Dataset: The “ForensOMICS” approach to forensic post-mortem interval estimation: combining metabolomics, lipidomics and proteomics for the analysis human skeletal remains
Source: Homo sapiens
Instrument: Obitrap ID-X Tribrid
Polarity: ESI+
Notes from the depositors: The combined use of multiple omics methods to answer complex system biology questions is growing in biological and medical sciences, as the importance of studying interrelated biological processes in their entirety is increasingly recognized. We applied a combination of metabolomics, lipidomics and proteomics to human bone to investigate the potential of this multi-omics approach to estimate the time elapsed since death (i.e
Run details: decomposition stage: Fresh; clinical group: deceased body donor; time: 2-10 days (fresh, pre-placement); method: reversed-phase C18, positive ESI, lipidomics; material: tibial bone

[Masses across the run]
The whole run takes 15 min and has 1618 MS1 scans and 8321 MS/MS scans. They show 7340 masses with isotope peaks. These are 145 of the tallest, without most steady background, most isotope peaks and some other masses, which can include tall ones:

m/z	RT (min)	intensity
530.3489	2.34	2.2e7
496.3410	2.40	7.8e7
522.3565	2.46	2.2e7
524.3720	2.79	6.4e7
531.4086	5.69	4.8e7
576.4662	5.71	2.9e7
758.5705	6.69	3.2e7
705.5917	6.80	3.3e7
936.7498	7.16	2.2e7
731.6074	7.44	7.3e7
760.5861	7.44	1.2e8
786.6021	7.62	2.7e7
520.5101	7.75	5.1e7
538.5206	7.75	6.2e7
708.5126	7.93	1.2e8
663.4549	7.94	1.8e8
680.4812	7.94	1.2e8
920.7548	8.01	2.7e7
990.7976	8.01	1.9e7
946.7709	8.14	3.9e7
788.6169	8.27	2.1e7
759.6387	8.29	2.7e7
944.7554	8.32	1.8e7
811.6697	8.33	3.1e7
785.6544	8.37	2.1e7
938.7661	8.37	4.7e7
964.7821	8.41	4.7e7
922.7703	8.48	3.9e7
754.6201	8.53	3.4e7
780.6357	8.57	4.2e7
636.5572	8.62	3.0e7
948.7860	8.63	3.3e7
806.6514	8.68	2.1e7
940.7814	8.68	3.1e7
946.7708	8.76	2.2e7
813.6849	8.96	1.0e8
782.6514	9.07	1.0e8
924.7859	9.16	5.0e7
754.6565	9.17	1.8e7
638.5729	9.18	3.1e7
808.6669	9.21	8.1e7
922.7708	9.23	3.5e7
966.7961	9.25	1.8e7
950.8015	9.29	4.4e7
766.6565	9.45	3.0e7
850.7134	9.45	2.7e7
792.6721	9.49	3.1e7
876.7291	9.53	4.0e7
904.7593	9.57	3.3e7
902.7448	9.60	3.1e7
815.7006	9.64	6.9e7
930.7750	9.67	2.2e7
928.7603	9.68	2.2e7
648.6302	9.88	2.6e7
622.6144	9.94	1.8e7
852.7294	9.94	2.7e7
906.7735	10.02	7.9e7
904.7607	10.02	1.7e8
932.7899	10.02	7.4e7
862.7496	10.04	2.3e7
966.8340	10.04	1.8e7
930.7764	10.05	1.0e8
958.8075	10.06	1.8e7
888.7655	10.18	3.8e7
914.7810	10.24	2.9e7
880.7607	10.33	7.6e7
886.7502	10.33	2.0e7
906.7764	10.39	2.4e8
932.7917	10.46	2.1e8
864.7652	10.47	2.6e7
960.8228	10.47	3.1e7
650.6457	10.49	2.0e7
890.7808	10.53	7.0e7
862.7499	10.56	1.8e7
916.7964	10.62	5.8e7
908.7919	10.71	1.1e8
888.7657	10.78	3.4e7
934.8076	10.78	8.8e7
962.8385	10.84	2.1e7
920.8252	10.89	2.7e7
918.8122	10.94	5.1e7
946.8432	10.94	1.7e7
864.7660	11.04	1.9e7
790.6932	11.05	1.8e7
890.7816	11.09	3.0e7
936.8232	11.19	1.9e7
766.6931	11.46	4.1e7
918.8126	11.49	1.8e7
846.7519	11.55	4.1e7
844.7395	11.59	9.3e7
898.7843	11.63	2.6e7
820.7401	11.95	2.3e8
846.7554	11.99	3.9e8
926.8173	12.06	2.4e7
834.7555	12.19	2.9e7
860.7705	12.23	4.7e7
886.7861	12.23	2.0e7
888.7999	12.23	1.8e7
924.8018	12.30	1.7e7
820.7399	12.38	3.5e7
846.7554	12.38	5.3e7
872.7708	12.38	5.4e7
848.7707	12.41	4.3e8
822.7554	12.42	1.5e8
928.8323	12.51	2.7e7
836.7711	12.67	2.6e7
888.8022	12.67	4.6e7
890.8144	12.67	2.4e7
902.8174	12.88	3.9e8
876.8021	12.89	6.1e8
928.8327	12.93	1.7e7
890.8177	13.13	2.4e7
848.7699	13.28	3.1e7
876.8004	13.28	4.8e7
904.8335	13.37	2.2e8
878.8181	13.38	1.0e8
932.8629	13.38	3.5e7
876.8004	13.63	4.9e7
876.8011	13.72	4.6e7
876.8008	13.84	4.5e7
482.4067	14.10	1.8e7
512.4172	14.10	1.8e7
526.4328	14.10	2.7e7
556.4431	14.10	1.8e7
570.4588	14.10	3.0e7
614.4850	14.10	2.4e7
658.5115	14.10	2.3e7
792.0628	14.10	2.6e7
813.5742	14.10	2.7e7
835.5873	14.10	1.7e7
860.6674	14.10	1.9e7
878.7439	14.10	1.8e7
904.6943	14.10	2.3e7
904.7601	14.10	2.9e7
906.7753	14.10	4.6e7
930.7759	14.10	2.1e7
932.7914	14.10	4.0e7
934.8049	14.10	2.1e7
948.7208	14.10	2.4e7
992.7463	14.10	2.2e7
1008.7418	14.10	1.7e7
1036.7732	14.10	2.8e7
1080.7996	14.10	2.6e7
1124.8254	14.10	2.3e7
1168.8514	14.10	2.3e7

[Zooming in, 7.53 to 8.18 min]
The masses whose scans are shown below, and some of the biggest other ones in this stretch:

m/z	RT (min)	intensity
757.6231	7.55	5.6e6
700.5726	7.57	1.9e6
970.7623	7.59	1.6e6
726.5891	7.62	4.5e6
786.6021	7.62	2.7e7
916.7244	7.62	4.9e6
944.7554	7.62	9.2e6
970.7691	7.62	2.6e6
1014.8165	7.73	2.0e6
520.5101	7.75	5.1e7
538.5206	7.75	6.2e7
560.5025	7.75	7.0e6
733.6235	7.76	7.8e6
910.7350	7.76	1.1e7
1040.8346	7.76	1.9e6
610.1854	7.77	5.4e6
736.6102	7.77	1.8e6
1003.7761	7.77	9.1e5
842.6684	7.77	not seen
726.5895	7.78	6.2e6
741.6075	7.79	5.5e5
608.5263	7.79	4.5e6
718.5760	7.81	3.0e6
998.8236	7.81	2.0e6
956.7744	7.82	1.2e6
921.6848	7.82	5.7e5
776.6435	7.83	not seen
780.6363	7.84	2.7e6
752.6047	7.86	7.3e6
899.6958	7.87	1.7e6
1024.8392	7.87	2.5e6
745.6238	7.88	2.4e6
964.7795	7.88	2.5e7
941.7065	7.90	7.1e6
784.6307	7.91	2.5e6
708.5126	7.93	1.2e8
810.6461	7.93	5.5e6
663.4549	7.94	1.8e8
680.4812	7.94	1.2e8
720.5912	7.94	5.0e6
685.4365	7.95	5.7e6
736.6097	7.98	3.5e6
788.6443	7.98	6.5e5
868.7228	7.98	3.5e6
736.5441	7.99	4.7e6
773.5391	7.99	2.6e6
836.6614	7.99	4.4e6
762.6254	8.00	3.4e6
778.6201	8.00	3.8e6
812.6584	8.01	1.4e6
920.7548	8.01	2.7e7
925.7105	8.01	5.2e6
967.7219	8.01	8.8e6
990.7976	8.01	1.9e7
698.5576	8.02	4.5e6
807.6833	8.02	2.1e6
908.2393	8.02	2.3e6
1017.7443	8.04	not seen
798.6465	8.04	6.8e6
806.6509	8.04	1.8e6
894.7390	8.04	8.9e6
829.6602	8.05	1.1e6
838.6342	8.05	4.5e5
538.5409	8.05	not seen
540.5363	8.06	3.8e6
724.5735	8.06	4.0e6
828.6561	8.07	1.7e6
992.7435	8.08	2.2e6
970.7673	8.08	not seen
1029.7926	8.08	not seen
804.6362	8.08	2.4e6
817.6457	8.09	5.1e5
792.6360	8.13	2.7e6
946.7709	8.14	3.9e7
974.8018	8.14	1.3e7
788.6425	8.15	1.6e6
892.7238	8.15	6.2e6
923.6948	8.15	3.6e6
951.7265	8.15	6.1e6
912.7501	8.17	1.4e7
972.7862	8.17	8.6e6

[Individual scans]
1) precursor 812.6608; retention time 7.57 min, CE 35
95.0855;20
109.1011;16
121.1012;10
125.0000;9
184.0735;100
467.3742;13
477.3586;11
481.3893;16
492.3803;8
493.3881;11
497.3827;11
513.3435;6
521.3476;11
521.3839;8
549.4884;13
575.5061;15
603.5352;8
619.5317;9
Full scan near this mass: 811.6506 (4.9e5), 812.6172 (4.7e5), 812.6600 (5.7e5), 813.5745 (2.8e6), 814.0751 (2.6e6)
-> By mass alone: 109.1011 C8H13+, 95.0855 C7H11+.

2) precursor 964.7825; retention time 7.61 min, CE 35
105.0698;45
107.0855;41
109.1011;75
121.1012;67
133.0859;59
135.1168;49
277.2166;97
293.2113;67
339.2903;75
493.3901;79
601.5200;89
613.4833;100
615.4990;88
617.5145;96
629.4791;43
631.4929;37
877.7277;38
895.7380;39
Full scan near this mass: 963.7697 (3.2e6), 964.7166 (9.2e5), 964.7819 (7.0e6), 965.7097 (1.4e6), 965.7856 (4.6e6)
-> By mass alone: 109.1011 C8H13+, 107.0855 C8H11+, 105.0698 C8H9+.

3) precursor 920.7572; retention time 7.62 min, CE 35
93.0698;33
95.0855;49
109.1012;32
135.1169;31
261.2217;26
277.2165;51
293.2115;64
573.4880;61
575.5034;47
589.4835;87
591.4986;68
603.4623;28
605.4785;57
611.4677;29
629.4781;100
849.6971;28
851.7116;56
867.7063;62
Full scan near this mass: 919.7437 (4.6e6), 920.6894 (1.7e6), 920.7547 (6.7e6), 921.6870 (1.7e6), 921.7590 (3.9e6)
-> Tentative composition C55H102NO9+. A better scan would help confirm this.
Peak assignments: 867.7063 C55H95O7+ loss of 2 H2O + NH3; 849.6971 C55H93O6+; 605.4785 C37H65O6+; 603.4623 C37H63O6+; 591.4986 C37H67O5+; 589.4835 C37H65O5+; 575.5034 C37H67O4+; 573.4880 C37H65O4+; 293.2115 C18H29O3+; 277.2165 C18H29O2+; 261.2217 C18H29O+; 109.1012 C8H13+; 95.0855 C7H11+; 93.0698 C7H9+

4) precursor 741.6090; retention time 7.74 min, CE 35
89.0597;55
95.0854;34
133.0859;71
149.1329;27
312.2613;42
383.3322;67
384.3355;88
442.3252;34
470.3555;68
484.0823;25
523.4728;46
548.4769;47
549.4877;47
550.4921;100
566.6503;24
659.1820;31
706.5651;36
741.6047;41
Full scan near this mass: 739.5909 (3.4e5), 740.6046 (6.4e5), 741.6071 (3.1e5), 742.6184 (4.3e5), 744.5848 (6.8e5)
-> By mass alone: 149.1329 C11H17+, 95.0854 C7H11+, 89.0597 C4H9O2+.

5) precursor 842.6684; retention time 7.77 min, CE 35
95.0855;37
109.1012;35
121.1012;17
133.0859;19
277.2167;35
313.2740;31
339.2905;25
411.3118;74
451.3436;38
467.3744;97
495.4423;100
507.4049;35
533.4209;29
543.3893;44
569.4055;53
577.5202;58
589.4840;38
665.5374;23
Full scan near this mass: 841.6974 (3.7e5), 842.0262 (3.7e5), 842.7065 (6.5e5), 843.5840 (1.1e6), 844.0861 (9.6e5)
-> Tentative composition C48H93NO8P+. A better scan would help confirm this.
Peak assignments: 589.4840 C37H65O5+; 577.5202 C37H69O4+; 533.4209 C33H57O5+; 507.4049 C31H55O5+; 495.4423 C31H59O4+; 467.3744 C28H51O5+; 411.3118 C24H43O5+; 339.2905 C21H39O3+; 313.2740 C19H37O3+; 277.2167 C18H29O2+; 109.1012 C8H13+; 95.0855 C7H11+

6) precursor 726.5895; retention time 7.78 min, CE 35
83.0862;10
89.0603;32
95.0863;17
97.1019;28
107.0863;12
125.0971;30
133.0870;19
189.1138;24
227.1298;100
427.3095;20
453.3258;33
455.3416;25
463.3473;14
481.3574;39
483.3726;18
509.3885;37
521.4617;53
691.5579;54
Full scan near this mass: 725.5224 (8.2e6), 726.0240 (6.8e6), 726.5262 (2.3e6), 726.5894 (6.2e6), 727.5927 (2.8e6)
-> Tentative composition C42H80NO8+. The spectrum may be mixed.

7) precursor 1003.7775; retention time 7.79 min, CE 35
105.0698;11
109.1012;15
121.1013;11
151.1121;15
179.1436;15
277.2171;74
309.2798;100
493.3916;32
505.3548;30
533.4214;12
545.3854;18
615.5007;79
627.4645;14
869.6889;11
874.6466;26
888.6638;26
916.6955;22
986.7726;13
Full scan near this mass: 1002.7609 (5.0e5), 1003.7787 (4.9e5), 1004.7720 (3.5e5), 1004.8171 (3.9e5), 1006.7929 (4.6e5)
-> By mass alone: 151.1121 C10H15O+, 109.1012 C8H13+, 105.0698 C8H9+.

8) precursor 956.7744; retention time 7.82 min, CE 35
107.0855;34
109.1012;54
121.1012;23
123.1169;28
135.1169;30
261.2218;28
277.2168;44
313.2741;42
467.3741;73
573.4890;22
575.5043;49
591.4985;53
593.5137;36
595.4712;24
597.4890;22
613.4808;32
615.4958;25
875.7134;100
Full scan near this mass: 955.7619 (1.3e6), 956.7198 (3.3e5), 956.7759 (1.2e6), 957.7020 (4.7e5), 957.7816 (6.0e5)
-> By mass alone: 123.1169 C9H15+, 109.1012 C8H13+, 107.0855 C8H11+.

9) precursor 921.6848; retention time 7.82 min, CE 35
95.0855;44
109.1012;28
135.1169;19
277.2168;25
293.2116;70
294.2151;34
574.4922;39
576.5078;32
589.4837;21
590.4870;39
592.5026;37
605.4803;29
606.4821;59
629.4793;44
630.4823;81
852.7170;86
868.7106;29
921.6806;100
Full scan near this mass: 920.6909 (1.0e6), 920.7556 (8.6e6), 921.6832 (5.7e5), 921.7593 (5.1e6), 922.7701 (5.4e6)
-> By mass alone: 109.1012 C8H13+, 95.0855 C7H11+. The spectrum may be mixed.

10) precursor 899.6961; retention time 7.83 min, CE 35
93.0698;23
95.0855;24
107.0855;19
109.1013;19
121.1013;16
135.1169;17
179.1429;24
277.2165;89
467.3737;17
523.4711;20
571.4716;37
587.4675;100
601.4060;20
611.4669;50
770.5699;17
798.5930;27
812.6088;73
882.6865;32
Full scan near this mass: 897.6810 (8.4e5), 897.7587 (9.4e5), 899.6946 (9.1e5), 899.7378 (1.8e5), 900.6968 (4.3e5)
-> By mass alone: 109.1013 C8H13+, 107.0855 C8H11+, 95.0855 C7H11+, 93.0698 C7H9+.

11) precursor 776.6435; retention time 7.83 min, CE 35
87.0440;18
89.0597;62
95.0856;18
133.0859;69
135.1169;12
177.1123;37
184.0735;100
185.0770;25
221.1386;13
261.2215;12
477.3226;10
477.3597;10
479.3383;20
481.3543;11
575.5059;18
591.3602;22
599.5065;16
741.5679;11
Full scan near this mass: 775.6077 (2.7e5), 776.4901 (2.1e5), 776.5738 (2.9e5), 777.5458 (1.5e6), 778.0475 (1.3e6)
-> By mass alone: 95.0856 C7H11+, 89.0597 C4H9O2+, 87.0440 C4H7O2+.

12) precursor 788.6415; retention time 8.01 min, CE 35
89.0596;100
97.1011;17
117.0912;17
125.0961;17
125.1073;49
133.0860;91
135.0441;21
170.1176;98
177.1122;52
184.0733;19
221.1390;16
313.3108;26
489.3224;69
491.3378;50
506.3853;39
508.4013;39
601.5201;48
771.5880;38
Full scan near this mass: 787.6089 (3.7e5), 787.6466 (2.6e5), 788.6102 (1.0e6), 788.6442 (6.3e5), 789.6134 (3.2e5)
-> Tentative composition C48H86NO7+. This ion alone may not settle the call. The spectrum may be mixed.
Peak assignments: 601.5201 C39H69O4+ loss of C9H17NO3; 508.4013 C30H54NO5+; 506.3853 C30H52NO5+; 491.3378 C29H47O6+; 489.3224 C29H45O6+; 313.3108 C20H41O2+; 170.1176 C9H16NO2+; 135.0441 C8H7O2+; 125.0961 C8H13O+; 117.0912 C6H13O2+; 97.1011 C7H13+

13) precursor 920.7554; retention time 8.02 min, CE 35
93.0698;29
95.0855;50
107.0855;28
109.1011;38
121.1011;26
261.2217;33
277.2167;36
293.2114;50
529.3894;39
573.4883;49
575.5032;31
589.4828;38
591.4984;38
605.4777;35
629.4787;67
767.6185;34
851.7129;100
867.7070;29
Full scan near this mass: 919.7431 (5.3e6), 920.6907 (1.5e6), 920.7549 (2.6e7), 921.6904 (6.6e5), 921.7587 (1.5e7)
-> Tentative composition C55H102NO9+.
Peak assignments: 867.7070 C55H95O7+ loss of 2 H2O + NH3; 605.4777 C37H65O6+; 591.4984 C37H67O5+; 589.4828 C37H65O5+; 575.5032 C37H67O4+; 573.4883 C37H65O4+; 293.2114 C18H29O3+; 277.2167 C18H29O2+; 261.2217 C18H29O+; 109.1011 C8H13+; 107.0855 C8H11+; 95.0855 C7H11+; 93.0698 C7H9+

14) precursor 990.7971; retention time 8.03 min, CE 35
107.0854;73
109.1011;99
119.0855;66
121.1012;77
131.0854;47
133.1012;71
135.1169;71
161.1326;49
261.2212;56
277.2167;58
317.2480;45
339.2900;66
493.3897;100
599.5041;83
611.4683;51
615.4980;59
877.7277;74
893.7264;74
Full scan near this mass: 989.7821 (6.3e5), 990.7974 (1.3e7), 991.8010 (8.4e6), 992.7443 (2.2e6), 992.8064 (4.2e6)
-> By mass alone: 161.1326 C12H17+, 131.0854 C10H11+, 119.0855 C9H11+, 109.1011 C8H13+, 107.0854 C8H11+.

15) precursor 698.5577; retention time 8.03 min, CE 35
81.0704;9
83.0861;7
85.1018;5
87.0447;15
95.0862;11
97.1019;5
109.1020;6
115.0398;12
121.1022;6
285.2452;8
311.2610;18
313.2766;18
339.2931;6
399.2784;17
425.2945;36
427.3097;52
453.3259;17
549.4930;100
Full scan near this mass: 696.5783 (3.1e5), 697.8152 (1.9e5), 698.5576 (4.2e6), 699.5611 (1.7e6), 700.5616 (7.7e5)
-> Tentative composition C40H76NO8+. A better scan would help confirm this.

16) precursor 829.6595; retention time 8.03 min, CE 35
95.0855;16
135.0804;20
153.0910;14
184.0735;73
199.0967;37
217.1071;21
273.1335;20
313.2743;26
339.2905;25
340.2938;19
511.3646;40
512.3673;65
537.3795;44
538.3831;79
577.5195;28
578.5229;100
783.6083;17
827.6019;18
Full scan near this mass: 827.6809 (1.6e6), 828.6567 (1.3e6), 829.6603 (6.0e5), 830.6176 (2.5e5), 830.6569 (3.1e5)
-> By mass alone: 135.0804 C9H11O+, 95.0855 C7H11+.

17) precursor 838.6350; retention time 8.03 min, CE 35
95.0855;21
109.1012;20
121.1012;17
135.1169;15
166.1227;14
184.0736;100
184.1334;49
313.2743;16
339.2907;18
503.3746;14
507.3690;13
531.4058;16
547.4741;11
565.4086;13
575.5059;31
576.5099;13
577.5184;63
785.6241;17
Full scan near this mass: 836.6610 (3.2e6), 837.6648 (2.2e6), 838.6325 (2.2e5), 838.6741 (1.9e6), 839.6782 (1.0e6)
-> Tentative composition C48H89NO8P+. The spectrum may be mixed.
Peak assignments: 577.5184 C37H69O4+; 547.4741 C35H63O4+; 531.4058 C33H55O5+; 503.3746 C31H51O5+; 339.2907 C24H37N+•; 313.2743 C19H37O3+; 184.1334 C10H18NO2+; 184.0736 C5H15NO4P+; 166.1227 C10H16NO+; 109.1012 C8H13+; 95.0855 C7H11+

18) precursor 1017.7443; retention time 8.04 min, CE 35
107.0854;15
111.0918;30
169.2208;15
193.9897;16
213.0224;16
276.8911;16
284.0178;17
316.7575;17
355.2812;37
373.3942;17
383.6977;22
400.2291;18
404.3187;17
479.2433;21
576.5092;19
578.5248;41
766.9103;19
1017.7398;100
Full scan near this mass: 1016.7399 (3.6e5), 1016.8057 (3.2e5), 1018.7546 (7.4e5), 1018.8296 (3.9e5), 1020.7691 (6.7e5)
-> By mass alone: 111.0918 C6H11N2+, 107.0854 C8H11+.

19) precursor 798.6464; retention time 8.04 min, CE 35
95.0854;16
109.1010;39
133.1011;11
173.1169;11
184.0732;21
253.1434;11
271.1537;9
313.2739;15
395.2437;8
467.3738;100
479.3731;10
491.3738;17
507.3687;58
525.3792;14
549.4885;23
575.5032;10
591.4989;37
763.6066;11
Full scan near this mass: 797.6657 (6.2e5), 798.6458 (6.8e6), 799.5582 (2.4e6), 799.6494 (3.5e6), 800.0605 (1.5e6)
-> Tentative composition C46H88NO9+.
Peak assignments: 763.6066 C46H83O8+ loss of H2O + NH3; 591.4989 C37H67O5+; 575.5032 C37H67O4+; 549.4885 C35H65O4+; 525.3792 C30H53O7+; 479.3731 C29H51O5+; 467.3738 C28H51O5+; 395.2437 C22H35O6+; 313.2739 C19H37O3+; 271.1537 C14H23O5+; 253.1434 C14H21O4+; 173.1169 C9H17O3+; 109.1010 C8H13+; 95.0854 C7H11+

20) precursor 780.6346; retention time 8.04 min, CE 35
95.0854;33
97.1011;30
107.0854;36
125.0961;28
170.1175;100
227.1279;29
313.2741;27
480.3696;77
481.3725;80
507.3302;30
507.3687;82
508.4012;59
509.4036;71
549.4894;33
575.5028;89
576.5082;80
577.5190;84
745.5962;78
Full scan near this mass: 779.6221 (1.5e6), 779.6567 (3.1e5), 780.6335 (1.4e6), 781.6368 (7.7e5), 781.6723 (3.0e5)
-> Mass differences fit H2O + NH3 to 745.5962. By mass alone: 170.1175 C9H16NO2+, 125.0961 C8H13O+, 107.0854 C8H11+, 97.1011 C7H13+, 95.0854 C7H11+.

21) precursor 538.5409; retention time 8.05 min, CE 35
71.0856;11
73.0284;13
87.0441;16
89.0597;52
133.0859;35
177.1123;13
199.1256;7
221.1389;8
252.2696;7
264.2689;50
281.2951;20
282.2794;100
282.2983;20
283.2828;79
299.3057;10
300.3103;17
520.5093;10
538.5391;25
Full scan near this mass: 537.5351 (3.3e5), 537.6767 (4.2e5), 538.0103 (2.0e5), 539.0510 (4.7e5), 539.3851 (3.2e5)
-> [M+H]+ of C34H68N2O2; a weak lead is N-[2-(hexadecanoylamino)ethyl]hexadecanamide, CCCCCCCCCCCCCCCC(=O)NCCNC(=O)CCCCCCCCCCCCCCC or something close to it. The selected precursor is its M+1 isotope peak.

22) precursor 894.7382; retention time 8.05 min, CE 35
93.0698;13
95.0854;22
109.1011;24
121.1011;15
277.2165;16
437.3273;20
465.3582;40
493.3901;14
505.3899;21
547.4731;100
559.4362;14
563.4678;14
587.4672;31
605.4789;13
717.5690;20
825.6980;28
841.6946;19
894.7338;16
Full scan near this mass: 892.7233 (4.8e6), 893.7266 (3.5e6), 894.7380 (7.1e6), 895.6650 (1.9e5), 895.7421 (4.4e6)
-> By mass alone: 109.1011 C8H13+, 95.0854 C7H11+, 93.0698 C7H9+.

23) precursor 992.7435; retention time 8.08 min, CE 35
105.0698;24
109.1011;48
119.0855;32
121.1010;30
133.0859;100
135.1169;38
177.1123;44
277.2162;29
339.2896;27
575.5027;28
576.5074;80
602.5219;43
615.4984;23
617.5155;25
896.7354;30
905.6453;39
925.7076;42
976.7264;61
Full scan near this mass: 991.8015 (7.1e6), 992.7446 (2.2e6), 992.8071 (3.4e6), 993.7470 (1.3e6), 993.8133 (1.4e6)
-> Tentative composition C59H104NNaO7P+. This ion alone may not settle the call. The spectrum may be mixed.
Peak assignments: 976.7264 C59H102NaO7P+•; 925.7076 C57H98O7P+ loss of C2H6NNa; 339.2896 C21H39O3+; 277.2162 C18H29O2+; 119.0855 C9H11+; 109.1011 C8H13+; 105.0698 C8H9+

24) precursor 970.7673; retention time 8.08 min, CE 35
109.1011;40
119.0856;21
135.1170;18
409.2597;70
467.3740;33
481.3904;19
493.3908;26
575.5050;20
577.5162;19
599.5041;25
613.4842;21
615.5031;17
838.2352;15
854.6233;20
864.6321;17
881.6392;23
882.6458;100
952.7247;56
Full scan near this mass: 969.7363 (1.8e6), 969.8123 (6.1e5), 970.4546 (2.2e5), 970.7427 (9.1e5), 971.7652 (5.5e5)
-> Tentative composition C59H105NO7P+. A better scan would help confirm this.
Peak assignments: 952.7247 C59H101O7P+•; 882.6458 C54H91O7P+•; 615.5031 C42H65NO2+•; 599.5041 C39H67O4+; 575.5050 C37H67O4+; 119.0856 C9H11+; 109.1011 C8H13+

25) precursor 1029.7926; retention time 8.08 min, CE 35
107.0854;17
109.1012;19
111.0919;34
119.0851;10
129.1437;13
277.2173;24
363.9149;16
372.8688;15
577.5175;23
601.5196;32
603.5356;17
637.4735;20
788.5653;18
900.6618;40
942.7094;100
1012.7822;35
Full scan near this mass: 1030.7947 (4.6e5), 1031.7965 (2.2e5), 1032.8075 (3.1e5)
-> Tentative composition C67H106NaO6+.
Peak assignments: 1012.7822 C67H105NaO5+•; 942.7094 C62H95NaO5+•; 900.6618 C59H89NaO5+•; 603.5356 C39H71O4+; 601.5196 C39H69O4+; 119.0851 C9H11+; 109.1012 C8H13+; 107.0854 C8H11+

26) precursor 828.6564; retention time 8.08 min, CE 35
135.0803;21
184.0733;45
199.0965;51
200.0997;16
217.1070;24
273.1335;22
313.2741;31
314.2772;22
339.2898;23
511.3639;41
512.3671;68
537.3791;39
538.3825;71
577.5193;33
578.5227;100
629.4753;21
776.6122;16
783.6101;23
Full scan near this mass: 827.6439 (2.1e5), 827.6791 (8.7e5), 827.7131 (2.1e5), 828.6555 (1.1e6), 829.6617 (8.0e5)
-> By mass alone: 135.0803 C9H11O+.

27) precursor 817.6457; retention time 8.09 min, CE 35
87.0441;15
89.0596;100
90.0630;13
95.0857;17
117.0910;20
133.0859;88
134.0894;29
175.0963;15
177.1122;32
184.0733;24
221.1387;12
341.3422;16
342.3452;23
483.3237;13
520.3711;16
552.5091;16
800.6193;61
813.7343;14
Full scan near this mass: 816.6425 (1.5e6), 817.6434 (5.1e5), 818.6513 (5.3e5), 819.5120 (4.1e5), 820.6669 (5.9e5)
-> C42H90NO13+; most likely C42H86O13 as [M+NH4]+. No structure assigned. The selected precursor is its M+1 isotope peak.

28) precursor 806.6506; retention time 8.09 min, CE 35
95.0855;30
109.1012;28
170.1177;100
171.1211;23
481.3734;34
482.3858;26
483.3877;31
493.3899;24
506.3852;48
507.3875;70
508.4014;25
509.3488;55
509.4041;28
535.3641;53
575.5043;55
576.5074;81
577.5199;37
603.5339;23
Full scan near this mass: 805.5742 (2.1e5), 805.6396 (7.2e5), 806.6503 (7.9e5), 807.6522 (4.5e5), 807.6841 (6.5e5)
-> Tentative composition C48H88NO8+. A better scan would help confirm this.
Peak assignments: 603.5339 C39H71O4+; 577.5199 C37H69O4+; 575.5043 C37H67O4+; 535.3641 C31H51O7+; 509.4041 C27H57O8+; 509.3488 C29H49O7+; 508.4014 C30H54NO5+; 507.3875 C27H55O8+; 506.3852 C30H52NO5+; 493.3899 C30H53O5+; 482.3858 C28H52NO5+; 481.3734 C25H53O8+; 170.1177 C9H16NO2+; 109.1012 C8H13+; 95.0855 C7H11+

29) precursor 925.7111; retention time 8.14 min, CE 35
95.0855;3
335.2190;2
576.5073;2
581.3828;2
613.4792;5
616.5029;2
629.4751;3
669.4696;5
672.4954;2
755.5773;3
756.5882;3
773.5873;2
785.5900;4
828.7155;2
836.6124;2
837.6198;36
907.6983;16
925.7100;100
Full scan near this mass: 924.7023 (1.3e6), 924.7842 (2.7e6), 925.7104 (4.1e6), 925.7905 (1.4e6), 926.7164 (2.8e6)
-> Tentative composition C55H98NaO9+.
Peak assignments: 925.7100 precursor; 907.6983 C55H96NaO8+ loss of H2O; 837.6198 C50H86NaO8+ loss of C5H12O; 773.5873 C45H82NaO8+ loss of C10H16O; 755.5773 C45H80NaO7+ loss of C10H18O2; 669.4696 C39H66NaO7+; 613.4792 C37H66NaO5+; 581.3828 C34H54NaO6+; 335.2190 C18H32NaO4+; 95.0855 C7H11+

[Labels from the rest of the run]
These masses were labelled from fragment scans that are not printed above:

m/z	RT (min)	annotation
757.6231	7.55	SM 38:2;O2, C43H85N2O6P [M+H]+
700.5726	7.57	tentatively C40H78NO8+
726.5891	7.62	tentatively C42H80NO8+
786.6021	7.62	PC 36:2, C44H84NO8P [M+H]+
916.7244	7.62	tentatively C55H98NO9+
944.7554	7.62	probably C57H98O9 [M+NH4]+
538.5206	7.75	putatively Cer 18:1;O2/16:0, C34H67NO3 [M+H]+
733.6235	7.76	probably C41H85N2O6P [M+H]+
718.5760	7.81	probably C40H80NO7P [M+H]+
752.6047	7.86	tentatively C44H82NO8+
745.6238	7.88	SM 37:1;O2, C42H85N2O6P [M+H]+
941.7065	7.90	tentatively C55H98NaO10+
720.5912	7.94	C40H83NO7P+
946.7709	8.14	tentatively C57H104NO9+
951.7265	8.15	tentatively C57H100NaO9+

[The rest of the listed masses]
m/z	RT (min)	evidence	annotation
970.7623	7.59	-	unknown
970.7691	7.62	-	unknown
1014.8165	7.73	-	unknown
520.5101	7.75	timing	probably [M+H-H2O]+ of the molecule that gives 538.5206 (putatively Cer 18:1;O2/16:0)
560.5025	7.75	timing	probably [M+Na]+ of the molecule that gives 538.5206 (putatively Cer 18:1;O2/16:0)
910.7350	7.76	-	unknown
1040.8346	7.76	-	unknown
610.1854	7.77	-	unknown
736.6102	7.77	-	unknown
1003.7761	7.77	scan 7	unknown
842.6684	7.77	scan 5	tentatively C48H93NO8P+ (not in the survey scan, so doubtful)
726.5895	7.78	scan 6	tentatively C42H80NO8+ (the spectrum may be mixed)
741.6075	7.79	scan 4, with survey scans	probably an isotope peak of 740.6047
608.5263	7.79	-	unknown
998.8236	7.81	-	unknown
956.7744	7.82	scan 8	unknown
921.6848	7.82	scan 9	unknown
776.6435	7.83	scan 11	unknown
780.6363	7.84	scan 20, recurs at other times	unknown (perhaps background, or a peak's tail)
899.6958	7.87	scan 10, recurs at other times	unknown (perhaps background, or a peak's tail)
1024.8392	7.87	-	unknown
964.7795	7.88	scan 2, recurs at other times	unknown (perhaps background, or a peak's tail)
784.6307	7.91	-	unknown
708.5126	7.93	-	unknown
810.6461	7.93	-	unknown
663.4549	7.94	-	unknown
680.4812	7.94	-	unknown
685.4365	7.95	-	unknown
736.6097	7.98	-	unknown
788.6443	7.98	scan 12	tentatively C48H86NO7+ (the spectrum may be mixed)
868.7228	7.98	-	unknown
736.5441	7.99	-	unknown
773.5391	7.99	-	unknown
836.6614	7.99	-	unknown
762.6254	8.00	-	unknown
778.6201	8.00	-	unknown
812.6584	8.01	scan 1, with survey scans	probably an isotope peak of 810.6461
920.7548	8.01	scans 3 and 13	tentatively C55H102NO9+
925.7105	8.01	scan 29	tentatively C55H98NaO9+
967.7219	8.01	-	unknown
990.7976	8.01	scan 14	unknown
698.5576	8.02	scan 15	tentatively C40H76NO8+
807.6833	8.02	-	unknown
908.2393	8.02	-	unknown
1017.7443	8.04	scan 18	unknown
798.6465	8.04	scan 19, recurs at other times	tentatively C46H88NO9+ (perhaps background, or a peak's tail)
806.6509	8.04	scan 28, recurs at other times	tentatively C48H88NO8+ (perhaps background, or a peak's tail)
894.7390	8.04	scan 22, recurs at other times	unknown (perhaps background, or a peak's tail)
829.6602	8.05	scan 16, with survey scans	probably an isotope peak of 828.6561
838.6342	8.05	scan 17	tentatively C48H89NO8P+ (the spectrum may be mixed)
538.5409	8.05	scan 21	perhaps an isotope peak of C34H69N2O2+ (not in the survey scan, so doubtful)
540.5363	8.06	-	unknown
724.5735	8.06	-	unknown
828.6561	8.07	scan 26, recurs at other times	unknown (perhaps background, or a peak's tail)
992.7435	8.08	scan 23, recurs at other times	tentatively C59H104NNaO7P+ (the spectrum may be mixed) (perhaps background, or a peak's tail)
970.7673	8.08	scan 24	tentatively C59H105NO7P+ (not in the survey scan, so doubtful)
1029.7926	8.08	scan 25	tentatively C67H106NaO6+ (not in the survey scan, so doubtful)
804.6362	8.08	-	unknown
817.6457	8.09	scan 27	perhaps an isotope peak of C42H90NO13+
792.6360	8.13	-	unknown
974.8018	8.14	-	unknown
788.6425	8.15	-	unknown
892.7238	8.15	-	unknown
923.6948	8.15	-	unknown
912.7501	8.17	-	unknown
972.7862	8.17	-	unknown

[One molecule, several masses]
- At 7.75 min, 3 masses probably come from one molecule, putatively Cer 18:1;O2/16:0 (C34H67NO3): 538.5206 [M+H]+, 560.5025 [M+Na]+ and 520.5101 [M+H-H2O]+.